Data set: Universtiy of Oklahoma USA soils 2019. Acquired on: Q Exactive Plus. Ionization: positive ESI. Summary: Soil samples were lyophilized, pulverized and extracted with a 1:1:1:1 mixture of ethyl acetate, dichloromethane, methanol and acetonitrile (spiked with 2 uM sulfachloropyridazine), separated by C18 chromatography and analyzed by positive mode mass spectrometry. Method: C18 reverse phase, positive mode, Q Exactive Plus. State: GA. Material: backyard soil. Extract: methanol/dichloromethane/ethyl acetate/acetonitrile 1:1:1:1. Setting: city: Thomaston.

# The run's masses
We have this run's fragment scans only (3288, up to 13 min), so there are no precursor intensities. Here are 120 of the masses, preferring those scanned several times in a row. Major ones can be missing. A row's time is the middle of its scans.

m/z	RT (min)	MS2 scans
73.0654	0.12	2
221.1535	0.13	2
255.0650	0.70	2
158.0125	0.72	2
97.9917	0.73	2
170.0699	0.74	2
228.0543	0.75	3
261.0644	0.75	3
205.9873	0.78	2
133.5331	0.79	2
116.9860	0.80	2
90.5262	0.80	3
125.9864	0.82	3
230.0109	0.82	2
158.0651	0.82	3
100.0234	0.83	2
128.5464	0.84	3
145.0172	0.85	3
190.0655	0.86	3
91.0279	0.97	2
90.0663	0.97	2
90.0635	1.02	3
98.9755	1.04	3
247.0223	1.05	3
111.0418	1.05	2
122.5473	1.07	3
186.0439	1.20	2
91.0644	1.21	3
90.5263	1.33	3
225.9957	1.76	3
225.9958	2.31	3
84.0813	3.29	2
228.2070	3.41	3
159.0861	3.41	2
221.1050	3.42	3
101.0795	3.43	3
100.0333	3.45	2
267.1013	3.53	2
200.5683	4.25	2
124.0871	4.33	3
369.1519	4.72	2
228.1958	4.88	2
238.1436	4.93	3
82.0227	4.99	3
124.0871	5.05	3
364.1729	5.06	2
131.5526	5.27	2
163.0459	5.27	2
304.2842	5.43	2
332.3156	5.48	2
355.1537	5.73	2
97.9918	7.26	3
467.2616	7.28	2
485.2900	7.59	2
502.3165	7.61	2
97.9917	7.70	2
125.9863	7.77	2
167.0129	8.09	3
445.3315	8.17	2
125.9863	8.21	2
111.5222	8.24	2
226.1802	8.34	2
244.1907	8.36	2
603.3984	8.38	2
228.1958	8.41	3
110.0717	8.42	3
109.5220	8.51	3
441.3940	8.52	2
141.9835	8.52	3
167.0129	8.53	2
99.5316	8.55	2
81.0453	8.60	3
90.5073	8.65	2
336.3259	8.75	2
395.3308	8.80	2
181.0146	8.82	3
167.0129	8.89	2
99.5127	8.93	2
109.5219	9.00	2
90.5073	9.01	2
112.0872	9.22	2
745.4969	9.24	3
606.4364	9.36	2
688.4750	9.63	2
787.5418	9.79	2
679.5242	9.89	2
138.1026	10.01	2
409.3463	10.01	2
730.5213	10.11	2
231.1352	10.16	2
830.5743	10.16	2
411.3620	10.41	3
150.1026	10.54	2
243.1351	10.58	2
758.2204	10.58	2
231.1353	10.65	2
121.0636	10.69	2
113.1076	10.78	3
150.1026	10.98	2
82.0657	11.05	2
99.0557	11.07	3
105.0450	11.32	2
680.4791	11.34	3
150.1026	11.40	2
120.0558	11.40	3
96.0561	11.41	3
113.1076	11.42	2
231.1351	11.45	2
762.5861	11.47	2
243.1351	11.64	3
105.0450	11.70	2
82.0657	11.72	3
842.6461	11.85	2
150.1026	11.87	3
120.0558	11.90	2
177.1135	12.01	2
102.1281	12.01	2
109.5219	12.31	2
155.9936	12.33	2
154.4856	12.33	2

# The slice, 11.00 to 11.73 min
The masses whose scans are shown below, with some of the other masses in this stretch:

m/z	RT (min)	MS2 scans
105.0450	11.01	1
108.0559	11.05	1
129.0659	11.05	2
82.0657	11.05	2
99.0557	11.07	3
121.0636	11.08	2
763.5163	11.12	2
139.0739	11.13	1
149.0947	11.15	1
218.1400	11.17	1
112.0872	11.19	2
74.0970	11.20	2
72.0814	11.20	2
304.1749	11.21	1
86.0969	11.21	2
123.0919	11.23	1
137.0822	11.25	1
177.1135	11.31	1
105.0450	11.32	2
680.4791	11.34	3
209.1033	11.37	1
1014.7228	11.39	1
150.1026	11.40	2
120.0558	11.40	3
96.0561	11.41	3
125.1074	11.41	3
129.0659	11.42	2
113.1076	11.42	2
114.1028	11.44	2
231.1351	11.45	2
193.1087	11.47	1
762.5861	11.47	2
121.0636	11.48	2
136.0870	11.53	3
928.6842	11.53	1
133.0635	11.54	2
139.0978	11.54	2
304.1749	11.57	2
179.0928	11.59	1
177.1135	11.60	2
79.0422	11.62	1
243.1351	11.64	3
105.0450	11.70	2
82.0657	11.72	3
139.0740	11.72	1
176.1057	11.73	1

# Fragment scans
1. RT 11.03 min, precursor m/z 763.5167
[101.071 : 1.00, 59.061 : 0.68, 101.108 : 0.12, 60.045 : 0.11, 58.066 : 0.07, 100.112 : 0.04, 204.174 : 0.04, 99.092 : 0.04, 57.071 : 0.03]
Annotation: Fragments with one fitting formula: 101.108 C5H13N2+, 101.071 C4H9N2O+, 60.045 C2H6NO+, 59.061 C2H7N2+, 58.066 C3H8N+.

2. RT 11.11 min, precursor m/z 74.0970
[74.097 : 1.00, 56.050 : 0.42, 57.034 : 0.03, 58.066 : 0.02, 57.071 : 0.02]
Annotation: Ion formula probably C4H12N+.

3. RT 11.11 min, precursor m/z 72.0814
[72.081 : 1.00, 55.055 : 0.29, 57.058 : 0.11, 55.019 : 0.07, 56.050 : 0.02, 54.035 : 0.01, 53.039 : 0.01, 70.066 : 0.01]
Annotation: C4H10N+; most likely C4H9N as [M+H]+. No structure assigned.
Ranked candidates:
Pyrrolidine, C1CCNC1 as [M+H]+ (0.42)
1-amino-2-methylpropan-2-ol, CC(C)(O)CN as [M+H-H2O]+ (0.05)
other (0.53)
Peak formulas, by exact mass:
55.055 C4H7+ (NH3 lost)
56.050 C3H6N+ (CH4 lost)
72.081 C4H10N+ (precursor)

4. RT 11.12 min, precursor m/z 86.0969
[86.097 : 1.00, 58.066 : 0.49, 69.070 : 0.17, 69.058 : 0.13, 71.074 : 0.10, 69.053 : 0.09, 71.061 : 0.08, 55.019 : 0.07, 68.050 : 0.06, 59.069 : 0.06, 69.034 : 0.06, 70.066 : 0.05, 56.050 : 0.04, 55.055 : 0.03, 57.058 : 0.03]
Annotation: C5H12N+; most likely C5H11N as [M+H]+. No structure assigned.
Peak formulas, by exact mass:
55.055 C4H7+ (CH5N lost)
56.050 C3H6N+ (C2H6 lost)
58.066 C3H8N+ (C2H4 lost)
69.070 C5H9+ (NH3 lost)
70.066 C4H8N+ (CH4 lost)
86.097 C5H12N+ (precursor)

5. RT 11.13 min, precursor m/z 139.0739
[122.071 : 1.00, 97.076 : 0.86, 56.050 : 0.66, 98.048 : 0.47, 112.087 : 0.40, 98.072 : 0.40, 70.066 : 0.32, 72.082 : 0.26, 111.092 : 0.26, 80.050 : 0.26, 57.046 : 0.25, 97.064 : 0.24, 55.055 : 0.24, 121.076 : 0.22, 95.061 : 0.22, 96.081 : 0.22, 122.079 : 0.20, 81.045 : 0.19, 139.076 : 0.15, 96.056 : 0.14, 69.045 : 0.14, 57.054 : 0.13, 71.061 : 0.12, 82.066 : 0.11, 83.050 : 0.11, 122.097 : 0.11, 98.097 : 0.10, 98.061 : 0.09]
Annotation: Precursor loses C2H2O to 97.064. Fragments with one fitting formula: 98.061 C5H8NO+, 97.076 C5H9N2+, 95.061 C5H7N2+, 83.050 C5H7O+, 82.066 C5H8N+, 81.045 C4H5N2+, 80.050 C5H6N+, 72.082 C4H10N+, 71.061 C3H7N2+, 70.066 C4H8N+, 69.045 C3H5N2+, 55.055 C4H7+. Commonly read as 70.066 (proline immonium), though other structures fit.

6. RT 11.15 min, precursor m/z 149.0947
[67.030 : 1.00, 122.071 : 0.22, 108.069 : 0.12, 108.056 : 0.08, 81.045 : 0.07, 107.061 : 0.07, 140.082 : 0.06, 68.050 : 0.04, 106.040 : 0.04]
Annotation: Fragments with one fitting formula: 107.061 C6H7N2+, 81.045 C4H5N2+.

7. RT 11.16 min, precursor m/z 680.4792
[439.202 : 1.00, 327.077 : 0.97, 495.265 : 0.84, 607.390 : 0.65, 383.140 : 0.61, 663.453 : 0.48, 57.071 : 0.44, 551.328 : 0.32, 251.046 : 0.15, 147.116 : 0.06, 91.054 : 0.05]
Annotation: Likely Tris(2,4-di-tert-butylphenyl)phosphate, CC(C)(C)c1ccc(OP(=O)(Oc2ccc(C(C)(C)C)cc2C(C)(C)C)Oc2ccc(C(C)(C)C)cc2C(C)(C)C)c(C(C)(C)C)c1 (C42H63O4P, [M+NH4]+).
Ranked candidates for C42H63O4P [M+NH4]+:
Tris(2,4-di-tert-butylphenyl)phosphate, CC(C)(C)c1ccc(OP(=O)(Oc2ccc(C(C)(C)C)cc2C(C)(C)C)Oc2ccc(C(C)(C)C)cc2C(C)(C)C)c(C(C)(C)C)c1 (0.71)
other (0.29)
Peak formulas, by exact mass:
57.071 C4H9+ (*C(C)(C)C)
91.054 C7H7+
147.116 C11H15+
251.046 C12H12O4P+
327.077 C18H16O4P+
383.140 C22H24O4P+
439.202 C26H32O4P+
495.265 C30H40O4P+ (C12H27N lost)
551.328 C34H48O4P+ (C8H19N lost)
607.390 C38H56O4P+ (C4H11N lost)
663.453 C42H64O4P+ (NH3 lost)

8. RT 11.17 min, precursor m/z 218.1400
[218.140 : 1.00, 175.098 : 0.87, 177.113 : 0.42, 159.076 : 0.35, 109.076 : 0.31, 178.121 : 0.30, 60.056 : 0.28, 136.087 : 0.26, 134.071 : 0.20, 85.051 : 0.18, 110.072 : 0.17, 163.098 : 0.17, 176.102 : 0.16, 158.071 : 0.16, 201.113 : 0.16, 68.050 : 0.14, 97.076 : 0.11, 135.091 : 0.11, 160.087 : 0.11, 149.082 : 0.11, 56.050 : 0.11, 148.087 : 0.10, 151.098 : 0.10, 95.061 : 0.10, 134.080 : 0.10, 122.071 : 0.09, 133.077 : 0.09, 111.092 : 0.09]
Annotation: The ion is C11H16N5+. This scan alone may not settle the call.
Peak formulas, by exact mass:
56.050 C3H6N+ (C8H10N4 lost)
68.050 C4H6N+ (C7H10N4 lost)
95.061 C5H7N2+ (C6H9N3 lost)
97.076 C5H9N2+ (C6H7N3 lost)
109.076 C6H9N2+ (C5H7N3 lost)
110.072 C5H8N3+ (C6H8N2 lost)
111.092 C6H11N2+ (C5H5N3 lost)
122.071 C6H8N3+ (C5H8N2 lost)
133.077 C8H9N2+ (C3H7N3 lost)
134.071 C7H8N3+ (C4H8N2 lost)
135.091 C8H11N2+ (C3H5N3 lost)
136.087 C7H10N3+ (C4H6N2 lost)
148.087 C8H10N3+ (C3H6N2 lost)
149.082 C7H9N4+ (C4H7N lost)
151.098 C7H11N4+ (C4H5N lost)
158.071 C9H8N3+ (C2H8N2 lost)
160.087 C9H10N3+ (C2H6N2 lost)
163.098 C8H11N4+ (C3H5N lost)
175.098 C9H11N4+ (C2H5N lost)
178.121 C9H14N4+•
201.113 C11H13N4+ (NH3 lost)
218.140 C11H16N5+ (precursor)

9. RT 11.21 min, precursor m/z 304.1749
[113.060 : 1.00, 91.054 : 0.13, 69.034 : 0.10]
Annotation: Likely C=C(C)C(=O)OCCOCCOCCOC(=O)C(=C)C (C14H22O6, [M+NH4]+). Class: Carboxylic acids and derivatives.
Ranked candidates for C14H22O6 [M+NH4]+:
C=C(C)C(=O)OCCOCCOCCOC(=O)C(=C)C (0.75)
other (0.25)
Peak formulas, by exact mass:
69.034 C4H5O+ (*C(=O)C(=C)C)
91.054 C7H7+
113.060 C6H9O2+ (*CCOC(=O)C(=C)C)

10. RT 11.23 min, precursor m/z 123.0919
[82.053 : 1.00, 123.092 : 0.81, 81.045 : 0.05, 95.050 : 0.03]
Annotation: C7H11N2+; most likely C7H10N2 as [M+H]+. No structure assigned.
Ranked candidates for C7H10N2 [M+H]+:
N-prop-2-enyl-1H-pyrrol-2-amine, C=CCNc1ccc[nH]1 (0.26)
N-prop-2-enyl-1H-pyrrol-3-amine, C=CCNc1cc[nH]c1 (0.11)
N-prop-2-enylpyrrol-1-amine, C=CCNn1cccc1 (0.04)
other (0.59)
Peak formulas, by exact mass:
81.045 C4H5N2+ (C3H6 lost)
123.092 C7H11N2+ (precursor)

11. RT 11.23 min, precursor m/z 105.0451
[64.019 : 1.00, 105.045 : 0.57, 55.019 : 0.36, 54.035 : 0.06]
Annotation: Ion formula probably C6H5N2+. This scan alone may not settle the call.
Peak formulas, by exact mass:
64.019 C4H2N+ (C2H3N lost)
105.045 C6H5N2+ (precursor)

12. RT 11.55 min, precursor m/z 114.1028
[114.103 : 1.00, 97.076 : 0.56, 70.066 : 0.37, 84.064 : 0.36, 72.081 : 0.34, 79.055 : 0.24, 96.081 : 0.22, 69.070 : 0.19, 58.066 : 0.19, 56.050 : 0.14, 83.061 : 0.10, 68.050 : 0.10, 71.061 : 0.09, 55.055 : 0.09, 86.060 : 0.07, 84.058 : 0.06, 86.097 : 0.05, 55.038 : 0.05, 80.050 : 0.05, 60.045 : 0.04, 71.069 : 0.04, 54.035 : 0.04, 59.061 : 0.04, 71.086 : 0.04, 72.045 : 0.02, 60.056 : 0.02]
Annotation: The ion is C5H12N3+.
Peak formulas, by exact mass:
54.035 C3H4N+ (C2H8N2 lost)
55.055 C4H7+ (CH5N3 lost)
56.050 C3H6N+ (C2H6N2 lost)
58.066 C3H8N+ (C2H4N2 lost)
59.061 C2H7N2+ (C3H5N lost)
68.050 C4H6N+ (CH6N2 lost)
70.066 C4H8N+ (CH4N2 lost)
71.061 C3H7N2+ (C2H5N lost)
72.081 C4H10N+ (CH2N2 lost)
83.061 C4H7N2+ (CH5N lost)
97.076 C5H9N2+ (NH3 lost)
114.103 C5H12N3+ (precursor)

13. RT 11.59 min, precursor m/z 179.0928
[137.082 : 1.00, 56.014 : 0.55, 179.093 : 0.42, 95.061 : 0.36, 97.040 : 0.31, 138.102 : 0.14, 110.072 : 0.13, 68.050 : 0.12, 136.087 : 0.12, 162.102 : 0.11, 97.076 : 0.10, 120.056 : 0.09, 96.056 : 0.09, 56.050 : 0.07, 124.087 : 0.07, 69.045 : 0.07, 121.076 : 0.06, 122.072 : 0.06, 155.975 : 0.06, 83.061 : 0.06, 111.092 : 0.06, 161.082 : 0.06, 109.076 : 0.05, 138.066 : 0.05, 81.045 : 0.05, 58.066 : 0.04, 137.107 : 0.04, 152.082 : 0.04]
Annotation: The ion is C8H11N4O+.
Peak formulas, by exact mass:
56.014 C2H2NO+ (C6H9N3 lost)
56.050 C3H6N+ (C5H5N3O lost)
68.050 C4H6N+ (C4H5N3O lost)
69.045 C3H5N2+ (C5H6N2O lost)
81.045 C4H5N2+ (C4H6N2O lost)
83.061 C4H7N2+ (C4H4N2O lost)
95.061 C5H7N2+ (C3H4N2O lost)
96.056 C4H6N3+ (C4H5NO lost)
97.040 C4H5N2O+ (C4H6N2 lost)
97.076 C5H9N2+ (C3H2N2O lost)
109.076 C6H9N2+ (C2H2N2O lost)
110.072 C5H8N3+ (C3H3NO lost)
111.092 C6H11N2+ (C2N2O lost)
120.056 C6H6N3+ (C2H5NO lost)
121.076 C7H9N2+ (CH2N2O lost)
122.072 C6H8N3+ (C2H3NO lost)
124.087 C6H10N3+ (C2HNO lost)
136.087 C7H10N3+ (HNCO lost)
137.082 C6H9N4+ (C2H2O lost)
138.066 C6H8N3O+ (C2H3N lost)
161.082 C8H9N4+ (H2O lost)
179.093 C8H11N4O+ (precursor)

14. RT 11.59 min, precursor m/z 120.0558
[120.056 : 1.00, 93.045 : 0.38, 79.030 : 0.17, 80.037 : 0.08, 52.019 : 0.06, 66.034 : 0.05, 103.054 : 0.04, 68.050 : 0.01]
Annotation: The ion is C6H6N3+.
Peak formulas, by exact mass:
52.019 C3H2N+ (C3H4N2 lost)
66.034 C4H4N+ (C2H2N2 lost)
79.030 C4H3N2+ (C2H3N lost)
80.037 C4H4N2+•
93.045 C5H5N2+ (HCN lost)
120.056 C6H6N3+ (precursor)

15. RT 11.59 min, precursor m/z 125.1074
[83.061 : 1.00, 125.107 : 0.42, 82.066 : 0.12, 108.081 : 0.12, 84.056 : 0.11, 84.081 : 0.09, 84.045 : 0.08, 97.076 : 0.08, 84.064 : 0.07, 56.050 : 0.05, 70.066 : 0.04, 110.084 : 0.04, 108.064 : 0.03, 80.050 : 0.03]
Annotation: The ion is C7H13N2+.
Peak formulas, by exact mass:
56.050 C3H6N+ (C4H7N lost)
70.066 C4H8N+ (C3H5N lost)
82.066 C5H8N+ (C2H5N lost)
83.061 C4H7N2+ (C3H6 lost)
84.081 C5H10N+ (C2H3N lost)
97.076 C5H9N2+ (C2H4 lost)
108.081 C7H10N+ (NH3 lost)
125.107 C7H13N2+ (precursor)

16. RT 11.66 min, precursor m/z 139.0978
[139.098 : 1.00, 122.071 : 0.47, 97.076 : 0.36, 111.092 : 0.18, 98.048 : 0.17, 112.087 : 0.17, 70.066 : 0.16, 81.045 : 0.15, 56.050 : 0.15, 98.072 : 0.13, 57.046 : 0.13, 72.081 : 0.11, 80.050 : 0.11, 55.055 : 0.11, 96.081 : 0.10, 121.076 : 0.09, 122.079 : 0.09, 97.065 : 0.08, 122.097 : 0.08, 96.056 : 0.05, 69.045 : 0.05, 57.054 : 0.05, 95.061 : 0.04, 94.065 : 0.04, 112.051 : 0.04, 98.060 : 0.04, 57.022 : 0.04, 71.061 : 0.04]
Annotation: C6H11N4+; most likely C6H10N4 as [M+H]+. No structure assigned.
Peak formulas, by exact mass:
55.055 C4H7+ (C2H4N4 lost)
56.050 C3H6N+ (C3H5N3 lost)
57.046 C2H5N2+ (C4H6N2 lost)
69.045 C3H5N2+ (C3H6N2 lost)
70.066 C4H8N+ (C2H3N3 lost)
71.061 C3H7N2+ (C3H4N2 lost)
72.081 C4H10N+ (C2HN3 lost)
80.050 C5H6N+ (CH5N3 lost)
81.045 C4H5N2+ (C2H6N2 lost)
95.061 C5H7N2+ (CH4N2 lost)
96.056 C4H6N3+ (C2H5N lost)
97.076 C5H9N2+ (CH2N2 lost)
98.072 C4H8N3+ (C2H3N lost)
112.087 C5H10N3+ (HCN lost)
122.071 C6H8N3+ (NH3 lost)
139.098 C6H11N4+ (precursor)

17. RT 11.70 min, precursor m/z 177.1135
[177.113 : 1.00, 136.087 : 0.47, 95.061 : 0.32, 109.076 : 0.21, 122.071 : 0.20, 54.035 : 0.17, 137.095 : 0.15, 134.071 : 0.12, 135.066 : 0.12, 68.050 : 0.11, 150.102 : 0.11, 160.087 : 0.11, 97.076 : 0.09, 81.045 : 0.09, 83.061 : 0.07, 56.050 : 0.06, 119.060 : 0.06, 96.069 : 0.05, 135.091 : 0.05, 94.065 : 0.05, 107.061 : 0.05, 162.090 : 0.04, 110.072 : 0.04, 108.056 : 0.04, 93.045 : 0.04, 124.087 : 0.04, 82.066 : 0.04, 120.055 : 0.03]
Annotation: The ion is C9H13N4+.
Peak formulas, by exact mass:
54.035 C3H4N+ (C6H9N3 lost)
56.050 C3H6N+ (C6H7N3 lost)
68.050 C4H6N+ (C5H7N3 lost)
81.045 C4H5N2+ (C5H8N2 lost)
82.066 C5H8N+ (C4H5N3 lost)
83.061 C4H7N2+ (C5H6N2 lost)
93.045 C5H5N2+ (C4H8N2 lost)
94.065 C6H8N+ (C3H5N3 lost)
95.061 C5H7N2+ (C4H6N2 lost)
97.076 C5H9N2+ (C4H4N2 lost)
107.061 C6H7N2+ (C3H6N2 lost)
108.056 C5H6N3+ (C4H7N lost)
109.076 C6H9N2+ (C3H4N2 lost)
110.072 C5H8N3+ (C4H5N lost)
119.060 C7H7N2+ (C2H6N2 lost)
120.055 C6H6N3+ (C3H7N lost)
122.071 C6H8N3+ (C3H5N lost)
124.087 C6H10N3+ (C3H3N lost)
134.071 C7H8N3+ (C2H5N lost)
135.066 C6H7N4+ (C3H6 lost)
135.091 C8H11N2+ (CH2N2 lost)
136.087 C7H10N3+ (C2H3N lost)
137.095 C7H11N3+•
150.102 C8H12N3+ (HCN lost)
160.087 C9H10N3+ (NH3 lost)
177.113 C9H13N4+ (precursor)

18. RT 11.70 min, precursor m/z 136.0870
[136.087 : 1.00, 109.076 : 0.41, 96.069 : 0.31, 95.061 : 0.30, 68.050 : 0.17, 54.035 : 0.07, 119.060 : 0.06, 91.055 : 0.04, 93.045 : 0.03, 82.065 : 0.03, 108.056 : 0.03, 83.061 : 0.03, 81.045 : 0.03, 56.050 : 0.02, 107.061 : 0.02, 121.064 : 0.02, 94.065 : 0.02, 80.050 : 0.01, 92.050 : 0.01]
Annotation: The ion is C7H10N3+.
Peak formulas, by exact mass:
54.035 C3H4N+ (C4H6N2 lost)
56.050 C3H6N+ (C4H4N2 lost)
68.050 C4H6N+ (C3H4N2 lost)
81.045 C4H5N2+ (C3H5N lost)
82.065 C5H8N+ (C2H2N2 lost)
83.061 C4H7N2+ (C3H3N lost)
93.045 C5H5N2+ (C2H5N lost)
95.061 C5H7N2+ (C2H3N lost)
107.061 C6H7N2+ (CH3N lost)
108.056 C5H6N3+ (C2H4 lost)
109.076 C6H9N2+ (HCN lost)
119.060 C7H7N2+ (NH3 lost)
136.087 C7H10N3+ (precursor)

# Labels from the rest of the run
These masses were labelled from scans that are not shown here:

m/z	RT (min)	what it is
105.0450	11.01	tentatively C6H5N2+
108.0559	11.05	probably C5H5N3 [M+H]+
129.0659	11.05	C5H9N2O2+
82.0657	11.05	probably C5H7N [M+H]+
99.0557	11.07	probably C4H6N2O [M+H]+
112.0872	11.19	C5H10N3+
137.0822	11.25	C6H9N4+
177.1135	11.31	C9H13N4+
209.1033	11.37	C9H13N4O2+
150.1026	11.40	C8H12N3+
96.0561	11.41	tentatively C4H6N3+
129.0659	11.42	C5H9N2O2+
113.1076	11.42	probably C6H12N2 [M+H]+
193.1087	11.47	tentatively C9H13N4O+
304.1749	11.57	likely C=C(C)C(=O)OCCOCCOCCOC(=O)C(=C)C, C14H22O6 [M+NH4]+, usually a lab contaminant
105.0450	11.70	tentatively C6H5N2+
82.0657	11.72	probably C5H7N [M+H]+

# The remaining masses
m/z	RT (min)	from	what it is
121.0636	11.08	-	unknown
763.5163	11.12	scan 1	unknown
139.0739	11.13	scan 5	unknown
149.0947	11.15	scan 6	unknown
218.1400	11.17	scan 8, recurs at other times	probably C11H16N5+ (perhaps background, or a peak's tail)
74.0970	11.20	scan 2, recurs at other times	tentatively C4H12N+ (perhaps background, or a peak's tail)
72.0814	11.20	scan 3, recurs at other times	probably C4H9N [M+H]+ (perhaps background, or a peak's tail)
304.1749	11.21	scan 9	likely C=C(C)C(=O)OCCOCCOCCOC(=O)C(=C)C, C14H22O6 [M+NH4]+, usually a lab contaminant
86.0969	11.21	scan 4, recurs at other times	probably C5H11N [M+H]+ (perhaps background, or a peak's tail)
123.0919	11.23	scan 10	probably C7H10N2 [M+H]+
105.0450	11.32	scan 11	tentatively C6H5N2+
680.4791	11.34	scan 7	likely Tris(2,4-di-tert-butylphenyl)phosphate, C42H63O4P [M+NH4]+, usually a lab contaminant
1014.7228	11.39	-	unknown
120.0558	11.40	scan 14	C6H6N3+
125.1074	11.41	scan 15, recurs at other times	C7H13N2+ (perhaps background, or a peak's tail)
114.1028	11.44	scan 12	C5H12N3+
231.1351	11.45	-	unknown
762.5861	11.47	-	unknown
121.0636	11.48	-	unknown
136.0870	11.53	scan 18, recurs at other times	C7H10N3+ (perhaps background, or a peak's tail)
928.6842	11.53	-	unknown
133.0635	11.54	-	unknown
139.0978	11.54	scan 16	probably C6H10N4 [M+H]+
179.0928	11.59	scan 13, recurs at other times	C8H11N4O+ (perhaps background, or a peak's tail)
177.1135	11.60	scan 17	C9H13N4+
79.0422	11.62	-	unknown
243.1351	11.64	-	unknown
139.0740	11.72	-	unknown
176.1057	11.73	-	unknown